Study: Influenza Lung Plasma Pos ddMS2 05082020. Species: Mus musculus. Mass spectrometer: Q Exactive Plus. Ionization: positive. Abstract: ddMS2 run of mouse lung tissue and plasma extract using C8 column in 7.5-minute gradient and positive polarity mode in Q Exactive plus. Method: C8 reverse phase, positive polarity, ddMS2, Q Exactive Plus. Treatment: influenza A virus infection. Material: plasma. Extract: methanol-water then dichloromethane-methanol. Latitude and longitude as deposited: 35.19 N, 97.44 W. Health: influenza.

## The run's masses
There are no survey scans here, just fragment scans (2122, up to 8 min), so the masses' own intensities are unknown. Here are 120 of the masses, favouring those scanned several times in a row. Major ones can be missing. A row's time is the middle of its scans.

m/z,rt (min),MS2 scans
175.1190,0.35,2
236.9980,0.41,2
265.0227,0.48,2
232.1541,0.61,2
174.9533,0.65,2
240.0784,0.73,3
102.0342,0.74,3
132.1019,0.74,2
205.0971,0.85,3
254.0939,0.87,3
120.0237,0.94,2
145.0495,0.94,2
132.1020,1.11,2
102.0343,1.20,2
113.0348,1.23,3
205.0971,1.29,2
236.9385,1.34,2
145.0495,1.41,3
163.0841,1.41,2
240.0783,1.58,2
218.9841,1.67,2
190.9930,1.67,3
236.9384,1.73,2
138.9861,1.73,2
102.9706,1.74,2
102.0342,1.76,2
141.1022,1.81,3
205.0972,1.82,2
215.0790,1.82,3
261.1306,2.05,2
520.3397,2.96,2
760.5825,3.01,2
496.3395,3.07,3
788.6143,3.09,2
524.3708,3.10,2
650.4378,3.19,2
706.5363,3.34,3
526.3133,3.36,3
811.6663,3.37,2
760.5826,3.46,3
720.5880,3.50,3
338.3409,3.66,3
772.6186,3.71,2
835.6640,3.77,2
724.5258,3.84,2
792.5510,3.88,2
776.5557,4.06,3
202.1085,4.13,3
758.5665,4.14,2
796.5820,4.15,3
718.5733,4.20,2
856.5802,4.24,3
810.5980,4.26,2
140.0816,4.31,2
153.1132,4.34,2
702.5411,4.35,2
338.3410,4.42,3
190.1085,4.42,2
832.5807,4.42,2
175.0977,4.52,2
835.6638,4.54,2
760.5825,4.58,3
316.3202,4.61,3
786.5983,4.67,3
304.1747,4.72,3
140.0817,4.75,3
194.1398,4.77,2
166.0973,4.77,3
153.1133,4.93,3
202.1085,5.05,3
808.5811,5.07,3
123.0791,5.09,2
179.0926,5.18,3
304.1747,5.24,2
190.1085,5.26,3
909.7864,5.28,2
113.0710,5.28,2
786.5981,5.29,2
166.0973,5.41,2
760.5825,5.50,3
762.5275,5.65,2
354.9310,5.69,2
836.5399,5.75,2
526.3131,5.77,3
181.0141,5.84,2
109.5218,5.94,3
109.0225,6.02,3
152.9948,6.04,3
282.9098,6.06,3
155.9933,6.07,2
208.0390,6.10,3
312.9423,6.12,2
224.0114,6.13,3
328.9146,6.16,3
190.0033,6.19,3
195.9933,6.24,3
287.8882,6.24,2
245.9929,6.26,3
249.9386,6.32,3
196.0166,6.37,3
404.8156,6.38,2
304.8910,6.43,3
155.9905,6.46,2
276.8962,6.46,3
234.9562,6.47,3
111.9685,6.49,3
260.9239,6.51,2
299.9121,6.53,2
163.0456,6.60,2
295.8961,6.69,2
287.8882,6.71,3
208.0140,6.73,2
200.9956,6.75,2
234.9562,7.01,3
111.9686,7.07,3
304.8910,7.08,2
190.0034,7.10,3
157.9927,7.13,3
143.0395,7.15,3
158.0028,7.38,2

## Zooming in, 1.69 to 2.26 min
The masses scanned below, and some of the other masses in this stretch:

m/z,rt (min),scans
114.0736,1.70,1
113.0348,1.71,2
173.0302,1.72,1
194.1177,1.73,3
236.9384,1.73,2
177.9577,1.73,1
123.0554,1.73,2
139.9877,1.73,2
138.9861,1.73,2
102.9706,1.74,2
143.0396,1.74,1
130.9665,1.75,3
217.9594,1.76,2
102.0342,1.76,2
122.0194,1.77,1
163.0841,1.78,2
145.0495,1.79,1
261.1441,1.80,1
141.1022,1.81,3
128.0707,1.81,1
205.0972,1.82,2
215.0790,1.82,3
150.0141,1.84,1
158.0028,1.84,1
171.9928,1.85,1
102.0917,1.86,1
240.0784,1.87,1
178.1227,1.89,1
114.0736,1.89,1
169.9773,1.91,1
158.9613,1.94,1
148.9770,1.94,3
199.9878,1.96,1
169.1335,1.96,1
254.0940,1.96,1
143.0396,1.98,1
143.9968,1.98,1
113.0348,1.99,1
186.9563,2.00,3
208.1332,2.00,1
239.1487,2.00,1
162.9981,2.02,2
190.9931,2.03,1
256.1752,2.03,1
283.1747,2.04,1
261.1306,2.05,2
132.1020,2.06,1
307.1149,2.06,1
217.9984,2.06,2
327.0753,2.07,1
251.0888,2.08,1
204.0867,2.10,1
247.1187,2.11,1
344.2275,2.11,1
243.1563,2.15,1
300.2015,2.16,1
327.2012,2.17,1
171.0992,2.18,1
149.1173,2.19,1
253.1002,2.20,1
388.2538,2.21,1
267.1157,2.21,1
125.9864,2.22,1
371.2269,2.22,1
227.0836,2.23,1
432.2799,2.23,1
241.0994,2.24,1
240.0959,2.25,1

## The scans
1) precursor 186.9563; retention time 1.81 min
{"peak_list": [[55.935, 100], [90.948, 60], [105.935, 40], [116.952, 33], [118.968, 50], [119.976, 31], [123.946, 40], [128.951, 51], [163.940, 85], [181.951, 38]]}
Likely inorganic or metal-containing ion. Estimated probability 0.80.

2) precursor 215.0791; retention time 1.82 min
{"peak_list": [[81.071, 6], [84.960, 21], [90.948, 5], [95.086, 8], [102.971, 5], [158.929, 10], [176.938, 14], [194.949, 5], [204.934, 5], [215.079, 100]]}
Low-mass fragments fit 95.086 C7H11+, 81.071 C6H9+.

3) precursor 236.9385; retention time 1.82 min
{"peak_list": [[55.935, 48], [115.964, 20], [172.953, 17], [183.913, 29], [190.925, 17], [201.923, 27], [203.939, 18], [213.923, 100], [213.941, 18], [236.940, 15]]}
Likely inorganic or metal-containing ion. Estimated probability 0.80.

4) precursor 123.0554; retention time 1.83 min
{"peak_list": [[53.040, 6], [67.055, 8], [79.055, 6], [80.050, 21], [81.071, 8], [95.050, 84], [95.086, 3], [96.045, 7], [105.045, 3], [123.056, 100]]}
C6H7N2O+; most likely C6H6N2O as [M+H]+. No structure assigned.

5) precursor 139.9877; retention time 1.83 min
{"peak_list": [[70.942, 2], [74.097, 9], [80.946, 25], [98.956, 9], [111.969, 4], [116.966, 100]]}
Likely inorganic or metal-containing ion. Estimated probability 0.80.

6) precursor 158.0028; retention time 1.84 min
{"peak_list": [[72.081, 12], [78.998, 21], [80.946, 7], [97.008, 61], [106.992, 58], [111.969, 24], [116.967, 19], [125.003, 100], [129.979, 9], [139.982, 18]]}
No annotation.

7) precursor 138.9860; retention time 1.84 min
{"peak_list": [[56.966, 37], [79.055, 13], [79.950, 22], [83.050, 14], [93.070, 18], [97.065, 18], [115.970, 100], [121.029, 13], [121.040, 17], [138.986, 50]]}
Unassigned.

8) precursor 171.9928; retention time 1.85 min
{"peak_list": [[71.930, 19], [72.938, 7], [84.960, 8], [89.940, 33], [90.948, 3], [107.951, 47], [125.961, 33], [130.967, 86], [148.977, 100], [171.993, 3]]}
Likely inorganic or metal-containing ion. Estimated probability 0.80.

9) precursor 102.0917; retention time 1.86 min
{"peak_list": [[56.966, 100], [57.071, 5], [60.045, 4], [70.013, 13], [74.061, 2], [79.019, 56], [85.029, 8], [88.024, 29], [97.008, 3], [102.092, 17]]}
Ion formula probably C5H12NO+. May be an in-source fragment. Some main peaks are unassigned, so the spectrum may be mixed.

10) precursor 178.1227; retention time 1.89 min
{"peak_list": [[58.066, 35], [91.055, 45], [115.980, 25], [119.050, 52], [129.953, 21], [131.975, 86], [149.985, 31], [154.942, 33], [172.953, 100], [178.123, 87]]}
Ion formula C11H16NO+; adduct and structure open. This scan alone may not settle the call. Some main peaks are unassigned, so the spectrum may be mixed.

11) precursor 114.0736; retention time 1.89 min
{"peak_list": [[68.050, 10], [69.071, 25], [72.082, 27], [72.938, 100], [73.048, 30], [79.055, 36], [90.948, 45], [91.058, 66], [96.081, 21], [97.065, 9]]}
Unknown.

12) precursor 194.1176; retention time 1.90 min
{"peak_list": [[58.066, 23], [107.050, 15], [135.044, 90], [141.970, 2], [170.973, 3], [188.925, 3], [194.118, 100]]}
C11H16NO2+; most likely C11H16NO2 as [M]+. No structure assigned. Estimated probability 0.88.
Possible structures for C11H16NO2 [M]+ (probability):
57% (4-carboxyphenyl)methyl-trimethylazanium, C[N+](C)(C)Cc1ccc(C(=O)O)cc1
6% (3-carboxyphenyl)methyl-trimethylazanium, C[N+](C)(C)Cc1cccc(C(=O)O)c1
37% other
Fragment ions:
194.118 C11H16NO2+ (precursor)
135.044 C8H7O2+ (loss of C3H9N)
107.050 C7H7O+ (loss of C4H9NO)
58.066 C3H8N+

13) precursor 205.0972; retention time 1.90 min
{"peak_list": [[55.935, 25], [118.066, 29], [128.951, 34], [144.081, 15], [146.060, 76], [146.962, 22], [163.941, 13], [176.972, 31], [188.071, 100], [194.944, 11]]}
Likely Tryptophan, NC(Cc1c[nH]c2ccccc12)C(=O)O (C11H12N2O2, [M+H]+). Estimated probability 0.80. Likely class: Indoles and derivatives.
Possible structures for C11H12N2O2 [M+H]+ (probability):
80% Tryptophan, NC(Cc1c[nH]c2ccccc12)C(=O)O
20% other
Fragment ions:
188.071 C11H10NO2+ (loss of NH3)
146.060 C9H8NO+ (loss of C2H5NO)
144.081 C10H10N+ (loss of CH3NO2)
118.066 C8H8N+ (*c1c[nH]c2ccccc12)

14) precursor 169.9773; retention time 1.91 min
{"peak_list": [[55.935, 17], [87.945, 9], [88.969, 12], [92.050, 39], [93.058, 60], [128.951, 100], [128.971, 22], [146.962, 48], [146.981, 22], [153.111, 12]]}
Likely inorganic or metal-containing ion. Estimated probability 0.80.

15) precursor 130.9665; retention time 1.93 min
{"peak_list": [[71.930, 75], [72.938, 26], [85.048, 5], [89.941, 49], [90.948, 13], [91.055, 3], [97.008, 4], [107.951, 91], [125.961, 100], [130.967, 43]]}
Likely inorganic or metal-containing ion. Estimated probability 0.80.

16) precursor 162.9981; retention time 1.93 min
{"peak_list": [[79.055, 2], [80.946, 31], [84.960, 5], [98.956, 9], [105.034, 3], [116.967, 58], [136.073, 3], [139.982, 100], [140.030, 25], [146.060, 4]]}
Likely inorganic or metal-containing ion. This scan alone may not settle the call. Estimated probability 0.78.

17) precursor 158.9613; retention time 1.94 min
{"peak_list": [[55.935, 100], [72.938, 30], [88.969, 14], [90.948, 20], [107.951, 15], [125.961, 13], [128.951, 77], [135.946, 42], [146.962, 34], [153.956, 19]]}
Likely salt cluster ion. Estimated probability 0.80.

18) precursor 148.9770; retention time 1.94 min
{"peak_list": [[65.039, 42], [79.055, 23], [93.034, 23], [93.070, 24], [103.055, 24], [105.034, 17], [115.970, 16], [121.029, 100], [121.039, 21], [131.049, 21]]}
Unknown.

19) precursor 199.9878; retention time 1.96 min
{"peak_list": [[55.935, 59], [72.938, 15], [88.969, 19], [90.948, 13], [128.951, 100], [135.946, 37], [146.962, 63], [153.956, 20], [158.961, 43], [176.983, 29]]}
Likely inorganic or metal-containing ion. Estimated probability 0.80.

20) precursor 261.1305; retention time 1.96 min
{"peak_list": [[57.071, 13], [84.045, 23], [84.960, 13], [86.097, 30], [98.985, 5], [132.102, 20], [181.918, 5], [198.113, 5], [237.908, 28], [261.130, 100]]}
Likely inorganic or metal-containing ion. This scan alone may not settle the call. Estimated probability 0.78.

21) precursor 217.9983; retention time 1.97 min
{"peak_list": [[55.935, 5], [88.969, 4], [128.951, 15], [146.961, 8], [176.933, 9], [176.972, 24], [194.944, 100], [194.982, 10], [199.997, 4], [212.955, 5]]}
Likely inorganic or metal-containing ion. Estimated probability 0.80.

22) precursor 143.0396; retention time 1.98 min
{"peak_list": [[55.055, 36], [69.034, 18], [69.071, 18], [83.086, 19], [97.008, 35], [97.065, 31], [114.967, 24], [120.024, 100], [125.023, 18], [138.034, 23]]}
Low-mass fragments fit 69.071 C5H9+, 69.034 C4H5O+, 55.055 C4H7+.

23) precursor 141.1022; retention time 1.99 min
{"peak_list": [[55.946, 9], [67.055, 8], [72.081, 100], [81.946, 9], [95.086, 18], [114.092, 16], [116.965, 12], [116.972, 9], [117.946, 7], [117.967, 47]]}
C7H13N2O+; most likely C7H12N2O as [M+H]+. No structure assigned. Estimated probability 0.83.
Fragment ions:
114.092 C6H12NO+ (loss of HCN)
72.081 C4H10N+ (loss of C3H3NO)
67.055 C5H7+ (loss of C2H6N2O)

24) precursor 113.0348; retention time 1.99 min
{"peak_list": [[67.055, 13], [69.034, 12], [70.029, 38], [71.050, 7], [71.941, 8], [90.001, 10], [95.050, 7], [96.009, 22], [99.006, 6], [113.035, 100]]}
[M+H]+ of C4H4N2O2; best candidate, uncertain: Uracil, O=c1cc[nH]c(=O)[nH]1. Estimated probability 0.54. Likely class: Diazines.
Possible structures for C4H4N2O2 [M+H]+ (probability):
54% Uracil, O=c1cc[nH]c(=O)[nH]1
46% other
Fragment ions:
113.035 C4H5N2O2+ (precursor)
96.009 C4H2NO2+ (loss of NH3)
70.029 C3H4NO+ (loss of HNCO)

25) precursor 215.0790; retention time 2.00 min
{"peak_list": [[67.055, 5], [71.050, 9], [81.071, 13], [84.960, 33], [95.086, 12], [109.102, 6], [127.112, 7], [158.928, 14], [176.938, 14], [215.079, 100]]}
Low-mass fragments fit 95.086 C7H11+, 81.071 C6H9+, 71.050 C4H7O+, 67.055 C5H7+.

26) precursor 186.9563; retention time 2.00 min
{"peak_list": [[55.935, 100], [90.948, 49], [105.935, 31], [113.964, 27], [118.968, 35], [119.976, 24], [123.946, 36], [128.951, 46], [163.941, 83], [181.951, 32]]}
Likely inorganic or metal-containing ion. Estimated probability 0.80.

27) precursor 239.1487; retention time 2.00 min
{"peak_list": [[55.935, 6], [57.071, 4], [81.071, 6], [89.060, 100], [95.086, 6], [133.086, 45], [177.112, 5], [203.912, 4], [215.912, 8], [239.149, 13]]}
Likely pentaethylene glycol, OCCOCCOCCOCCOCCO (C10H22O6, [M+H]+). Estimated probability 0.80. Likely class: Organooxygen compounds.
Possible structures for C10H22O6 [M+H]+ (probability):
80% pentaethylene glycol, OCCOCCOCCOCCOCCO
20% other
Fragment ions:
239.149 C10H23O6+ (precursor)
177.112 C8H17O4+ (*CCOCCOCCOCCO)
133.086 C6H13O3+ (*CCOCCOCCO)
95.086 C7H11+
89.060 C4H9O2+ (*CCOCCO)
81.071 C6H9+
57.071 C4H9+

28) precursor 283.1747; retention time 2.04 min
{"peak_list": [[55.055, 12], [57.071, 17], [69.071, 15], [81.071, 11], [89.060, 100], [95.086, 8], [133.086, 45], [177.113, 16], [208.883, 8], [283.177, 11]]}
Hexaethylene glycol, OCCOCCOCCOCCOCCOCCO; C12H26O7, [M+H]+. No standard was run. Estimated probability 0.92. Likely class: Organooxygen compounds.
Possible structures for C12H26O7 [M+H]+ (probability):
92% Hexaethylene glycol, OCCOCCOCCOCCOCCOCCO
8% other
Fragment ions:
283.177 C12H27O7+ (precursor)
177.113 C8H17O4+ (*CCOCCOCCOCCO)
133.086 C6H13O3+ (*CCOCCOCCO)
95.086 C7H11+
89.060 C4H9O2+ (*CCOCCO)
81.071 C6H9+
69.071 C5H9+
57.071 C4H9+
55.055 C4H7+

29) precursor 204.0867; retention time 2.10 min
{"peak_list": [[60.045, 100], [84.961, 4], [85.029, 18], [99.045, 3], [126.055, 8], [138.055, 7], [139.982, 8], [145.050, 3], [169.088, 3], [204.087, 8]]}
Ion formula C8H14NO5+; adduct and structure open. Estimated probability 0.99.
Possible structures (probability):
8% N-Acetyl-glucopyranosylamine, CC(=O)NC1OC(CO)C(O)C(O)C1O as [M+H-H2O]+
3% CC1=NC2C(O1)OC(CO)C(O)C2O as [M+H]+
3% CC(=O)NC1C2OCC(O2)C(O)C1O as [M+H]+
86% other
Fragment ions:
204.087 C8H14NO5+ (precursor)
138.055 C7H8NO2+
126.055 C6H8NO2+ (loss of C2H6O3)
85.029 C4H5O2+
60.045 C2H6NO+

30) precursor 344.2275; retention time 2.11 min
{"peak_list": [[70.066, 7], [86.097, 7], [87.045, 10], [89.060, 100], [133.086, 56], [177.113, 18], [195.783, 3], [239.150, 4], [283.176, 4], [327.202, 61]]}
heptaethylene glycol, OCCOCCOCCOCCOCCOCCOCCO; C14H30O8, [M+NH4]+. No standard was run. Estimated probability 0.95. Likely class: Organooxygen compounds.
Possible structures for C14H30O8 [M+NH4]+ (probability):
95% heptaethylene glycol, OCCOCCOCCOCCOCCOCCOCCO
5% other
Fragment ions:
327.202 C14H31O8+ (loss of NH3)
177.113 C8H17O4+ (*CCOCCOCCOCCO)
133.086 C6H13O3+ (*CCOCCOCCO)
89.060 C4H9O2+ (*CCOCCO)
87.045 C4H7O2+

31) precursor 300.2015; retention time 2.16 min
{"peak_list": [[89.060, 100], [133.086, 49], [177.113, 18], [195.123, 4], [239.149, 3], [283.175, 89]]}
Hexaethylene glycol, OCCOCCOCCOCCOCCOCCO; C12H26O7, [M+NH4]+. No standard was run. Estimated probability 0.95. Likely class: Organooxygen compounds.
Possible structures for C12H26O7 [M+NH4]+ (probability):
95% Hexaethylene glycol, OCCOCCOCCOCCOCCOCCO
5% other
Fragment ions:
283.175 C12H27O7+ (loss of NH3)
133.086 C6H13O3+ (*CCOCCOCCO)
89.060 C4H9O2+ (*CCOCCO)

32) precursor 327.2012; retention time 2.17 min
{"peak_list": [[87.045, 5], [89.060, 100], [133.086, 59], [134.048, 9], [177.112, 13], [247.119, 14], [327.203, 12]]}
Appears at about the same time as scan 30, and together they fit one molecule, C14H30O8, as [M+NH4]+ there and [M+H]+ here. heptaethylene glycol, OCCOCCOCCOCCOCCOCCOCCO; C14H30O8, [M+H]+. No standard was run. Estimated probability 0.97. Likely class: Organooxygen compounds.
Possible structures for C14H30O8 [M+H]+ (probability):
97% heptaethylene glycol, OCCOCCOCCOCCOCCOCCOCCO
3% other
Fragment ions:
327.203 C14H31O8+ (precursor)
247.119 C11H19O6+
177.112 C8H17O4+ (*CCOCCOCCOCCO)
133.086 C6H13O3+ (*CCOCCOCCO)
89.060 C4H9O2+ (*CCOCCO)
87.045 C4H7O2+

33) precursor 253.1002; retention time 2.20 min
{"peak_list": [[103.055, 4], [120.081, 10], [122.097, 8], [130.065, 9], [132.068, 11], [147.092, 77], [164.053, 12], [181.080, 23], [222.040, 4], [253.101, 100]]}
C12H17N2O2S+; most likely C12H16N2O2S as [M+H]+. No structure assigned. Estimated probability 0.89. Likely class: Benzene and substituted derivatives.
Possible structures for C12H16N2O2S [M+H]+ (probability):
17% Cc1cccc(C)c1N=C(N)SCCC(=O)O (in silico)
83% other
Fragment ions:
253.101 C12H17N2O2S+ (precursor)
181.080 C9H13N2S+ (loss of C3H4O2)
164.053 C9H10NS+ (loss of C3H7NO2)
147.092 C9H11N2+
132.068 C8H8N2+•
130.065 C9H8N+
122.097 C8H12N+
120.081 C8H10N+
103.055 C8H7+

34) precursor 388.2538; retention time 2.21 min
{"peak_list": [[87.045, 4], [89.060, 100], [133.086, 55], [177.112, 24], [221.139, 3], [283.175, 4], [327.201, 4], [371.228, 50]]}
Octaethylene glycol, OCCOCCOCCOCCOCCOCCOCCOCCO; C16H34O9, [M+NH4]+. No standard was run. Estimated probability 0.92. Likely class: Organooxygen compounds.
Possible structures for C16H34O9 [M+NH4]+ (probability):
92% Octaethylene glycol, OCCOCCOCCOCCOCCOCCOCCOCCO
8% other
Fragment ions:
371.228 C16H35O9+ (loss of NH3)
327.201 C14H31O8+ (*OCCOCCOCCOCCOCCOCCOCCO)
177.112 C8H17O4+ (*CCOCCOCCOCCO)
133.086 C6H13O3+ (*CCOCCOCCO)
89.060 C4H9O2+ (*CCOCCO)
87.045 C4H7O2+

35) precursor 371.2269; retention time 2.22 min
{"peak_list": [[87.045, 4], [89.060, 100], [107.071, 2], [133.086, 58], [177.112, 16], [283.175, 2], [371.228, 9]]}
Comes out with scan 34, and together they fit one molecule, C16H34O9, as [M+NH4]+ there and [M+H]+ here. Octaethylene glycol, OCCOCCOCCOCCOCCOCCOCCOCCO; C16H34O9, [M+H]+. No standard was run. Estimated probability 0.92. Likely class: Organooxygen compounds.
Possible structures for C16H34O9 [M+H]+ (probability):
92% Octaethylene glycol, OCCOCCOCCOCCOCCOCCOCCOCCO
8% other
Fragment ions:
371.228 C16H35O9+ (precursor)
177.112 C8H17O4+ (*CCOCCOCCOCCO)
133.086 C6H13O3+ (*CCOCCOCCO)
89.060 C4H9O2+ (*CCOCCO)

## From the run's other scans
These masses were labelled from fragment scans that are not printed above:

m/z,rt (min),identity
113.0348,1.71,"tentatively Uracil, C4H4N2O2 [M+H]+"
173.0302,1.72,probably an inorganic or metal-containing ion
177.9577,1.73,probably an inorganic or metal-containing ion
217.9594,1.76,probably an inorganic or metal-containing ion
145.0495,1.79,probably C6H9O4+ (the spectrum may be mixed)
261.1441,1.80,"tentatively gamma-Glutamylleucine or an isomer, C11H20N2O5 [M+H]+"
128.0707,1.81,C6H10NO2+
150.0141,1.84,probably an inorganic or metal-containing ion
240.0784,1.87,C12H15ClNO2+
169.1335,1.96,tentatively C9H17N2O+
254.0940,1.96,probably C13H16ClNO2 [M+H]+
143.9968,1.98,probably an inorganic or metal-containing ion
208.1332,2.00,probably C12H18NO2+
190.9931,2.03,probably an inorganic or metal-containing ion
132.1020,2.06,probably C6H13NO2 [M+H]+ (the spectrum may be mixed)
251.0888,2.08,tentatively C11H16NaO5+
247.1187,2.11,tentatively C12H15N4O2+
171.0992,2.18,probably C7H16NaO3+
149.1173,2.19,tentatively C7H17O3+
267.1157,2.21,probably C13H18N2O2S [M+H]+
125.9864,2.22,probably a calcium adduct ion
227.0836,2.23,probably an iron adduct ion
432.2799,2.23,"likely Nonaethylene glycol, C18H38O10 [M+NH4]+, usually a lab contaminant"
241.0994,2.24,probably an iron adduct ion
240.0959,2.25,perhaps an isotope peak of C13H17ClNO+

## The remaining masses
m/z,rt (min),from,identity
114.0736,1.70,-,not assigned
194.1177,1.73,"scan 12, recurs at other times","probably C11H16NO2 [M]+ (perhaps background, or a peak's tail)"
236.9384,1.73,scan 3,probably an inorganic or metal-containing ion
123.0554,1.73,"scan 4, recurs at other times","probably C6H6N2O [M+H]+ (perhaps background, or a peak's tail)"
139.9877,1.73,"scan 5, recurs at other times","probably an inorganic or metal-containing ion (perhaps background, or a peak's tail)"
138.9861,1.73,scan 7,not assigned
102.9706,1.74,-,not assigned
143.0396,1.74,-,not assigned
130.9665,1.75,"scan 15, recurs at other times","probably an inorganic or metal-containing ion (perhaps background, or a peak's tail)"
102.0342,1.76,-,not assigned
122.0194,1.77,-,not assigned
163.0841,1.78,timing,probably [M+Na]+ of the molecule that gives 141.1022 (C7H12N2O)
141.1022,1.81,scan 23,probably C7H12N2O [M+H]+
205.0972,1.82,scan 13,"likely Tryptophan, C11H12N2O2 [M+H]+"
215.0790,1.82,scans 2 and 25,not assigned
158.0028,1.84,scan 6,not assigned
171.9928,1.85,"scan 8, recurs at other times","probably an inorganic or metal-containing ion (perhaps background, or a peak's tail)"
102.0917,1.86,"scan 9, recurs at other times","tentatively C5H12NO+ (the spectrum may be mixed) (perhaps background, or a peak's tail)"
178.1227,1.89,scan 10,probably C11H16NO+ (the spectrum may be mixed)
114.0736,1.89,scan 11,not assigned
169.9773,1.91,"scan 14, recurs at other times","probably an inorganic or metal-containing ion (perhaps background, or a peak's tail)"
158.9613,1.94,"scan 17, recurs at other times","probably a salt cluster ion (perhaps background, or a peak's tail)"
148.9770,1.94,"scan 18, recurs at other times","not assigned (perhaps background, or a peak's tail)"
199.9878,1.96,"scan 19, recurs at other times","probably an inorganic or metal-containing ion (perhaps background, or a peak's tail)"
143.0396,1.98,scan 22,not assigned
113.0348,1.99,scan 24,"tentatively Uracil, C4H4N2O2 [M+H]+"
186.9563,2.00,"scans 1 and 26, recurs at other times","probably an inorganic or metal-containing ion (perhaps background, or a peak's tail)"
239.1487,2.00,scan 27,"likely pentaethylene glycol, C10H22O6 [M+H]+, usually a lab contaminant"
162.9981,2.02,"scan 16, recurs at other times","probably an inorganic or metal-containing ion (perhaps background, or a peak's tail)"
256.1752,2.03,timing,"probably [M+NH4]+ of the molecule that gives 239.1487 (likely pentaethylene glycol), usually a lab contaminant"
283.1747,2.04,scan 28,"Hexaethylene glycol, C12H26O7 [M+H]+, usually a lab contaminant"
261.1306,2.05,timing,"probably [M+Na]+ of the molecule that gives 239.1487 (likely pentaethylene glycol), usually a lab contaminant"
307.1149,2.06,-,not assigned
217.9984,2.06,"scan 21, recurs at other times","probably an inorganic or metal-containing ion (perhaps background, or a peak's tail)"
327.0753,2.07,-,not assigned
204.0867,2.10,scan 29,C8H14NO5+
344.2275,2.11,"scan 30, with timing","probably [M+NH4]+ of the molecule that gives 327.2012 (heptaethylene glycol), usually a lab contaminant"
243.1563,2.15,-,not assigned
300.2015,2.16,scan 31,"Hexaethylene glycol, C12H26O7 [M+NH4]+, usually a lab contaminant"
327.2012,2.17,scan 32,"heptaethylene glycol, C14H30O8 [M+H]+, usually a lab contaminant"
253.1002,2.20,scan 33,probably C12H16N2O2S [M+H]+
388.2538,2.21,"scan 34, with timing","probably [M+NH4]+ of the molecule that gives 371.2269 (Octaethylene glycol), usually a lab contaminant"
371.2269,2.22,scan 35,"Octaethylene glycol, C16H34O9 [M+H]+, usually a lab contaminant"

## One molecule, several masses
- At 1.81 min, 2 masses probably come from one molecule, C7H12N2O: 141.1022 [M+H]+ and 163.0841 [M+Na]+.
- At 2.00 min, 3 masses probably come from one molecule, likely pentaethylene glycol (C10H22O6), usually a lab contaminant: 239.1487 [M+H]+, 261.1306 [M+Na]+ and 256.1752 [M+NH4]+.
- At 2.17 min, 2 masses probably come from one molecule, heptaethylene glycol (C14H30O8), usually a lab contaminant: 327.2012 [M+H]+ and 344.2275 [M+NH4]+.
- At 2.22 min, 2 masses probably come from one molecule, Octaethylene glycol (C16H34O9), usually a lab contaminant: 371.2269 [M+H]+ and 388.2538 [M+NH4]+.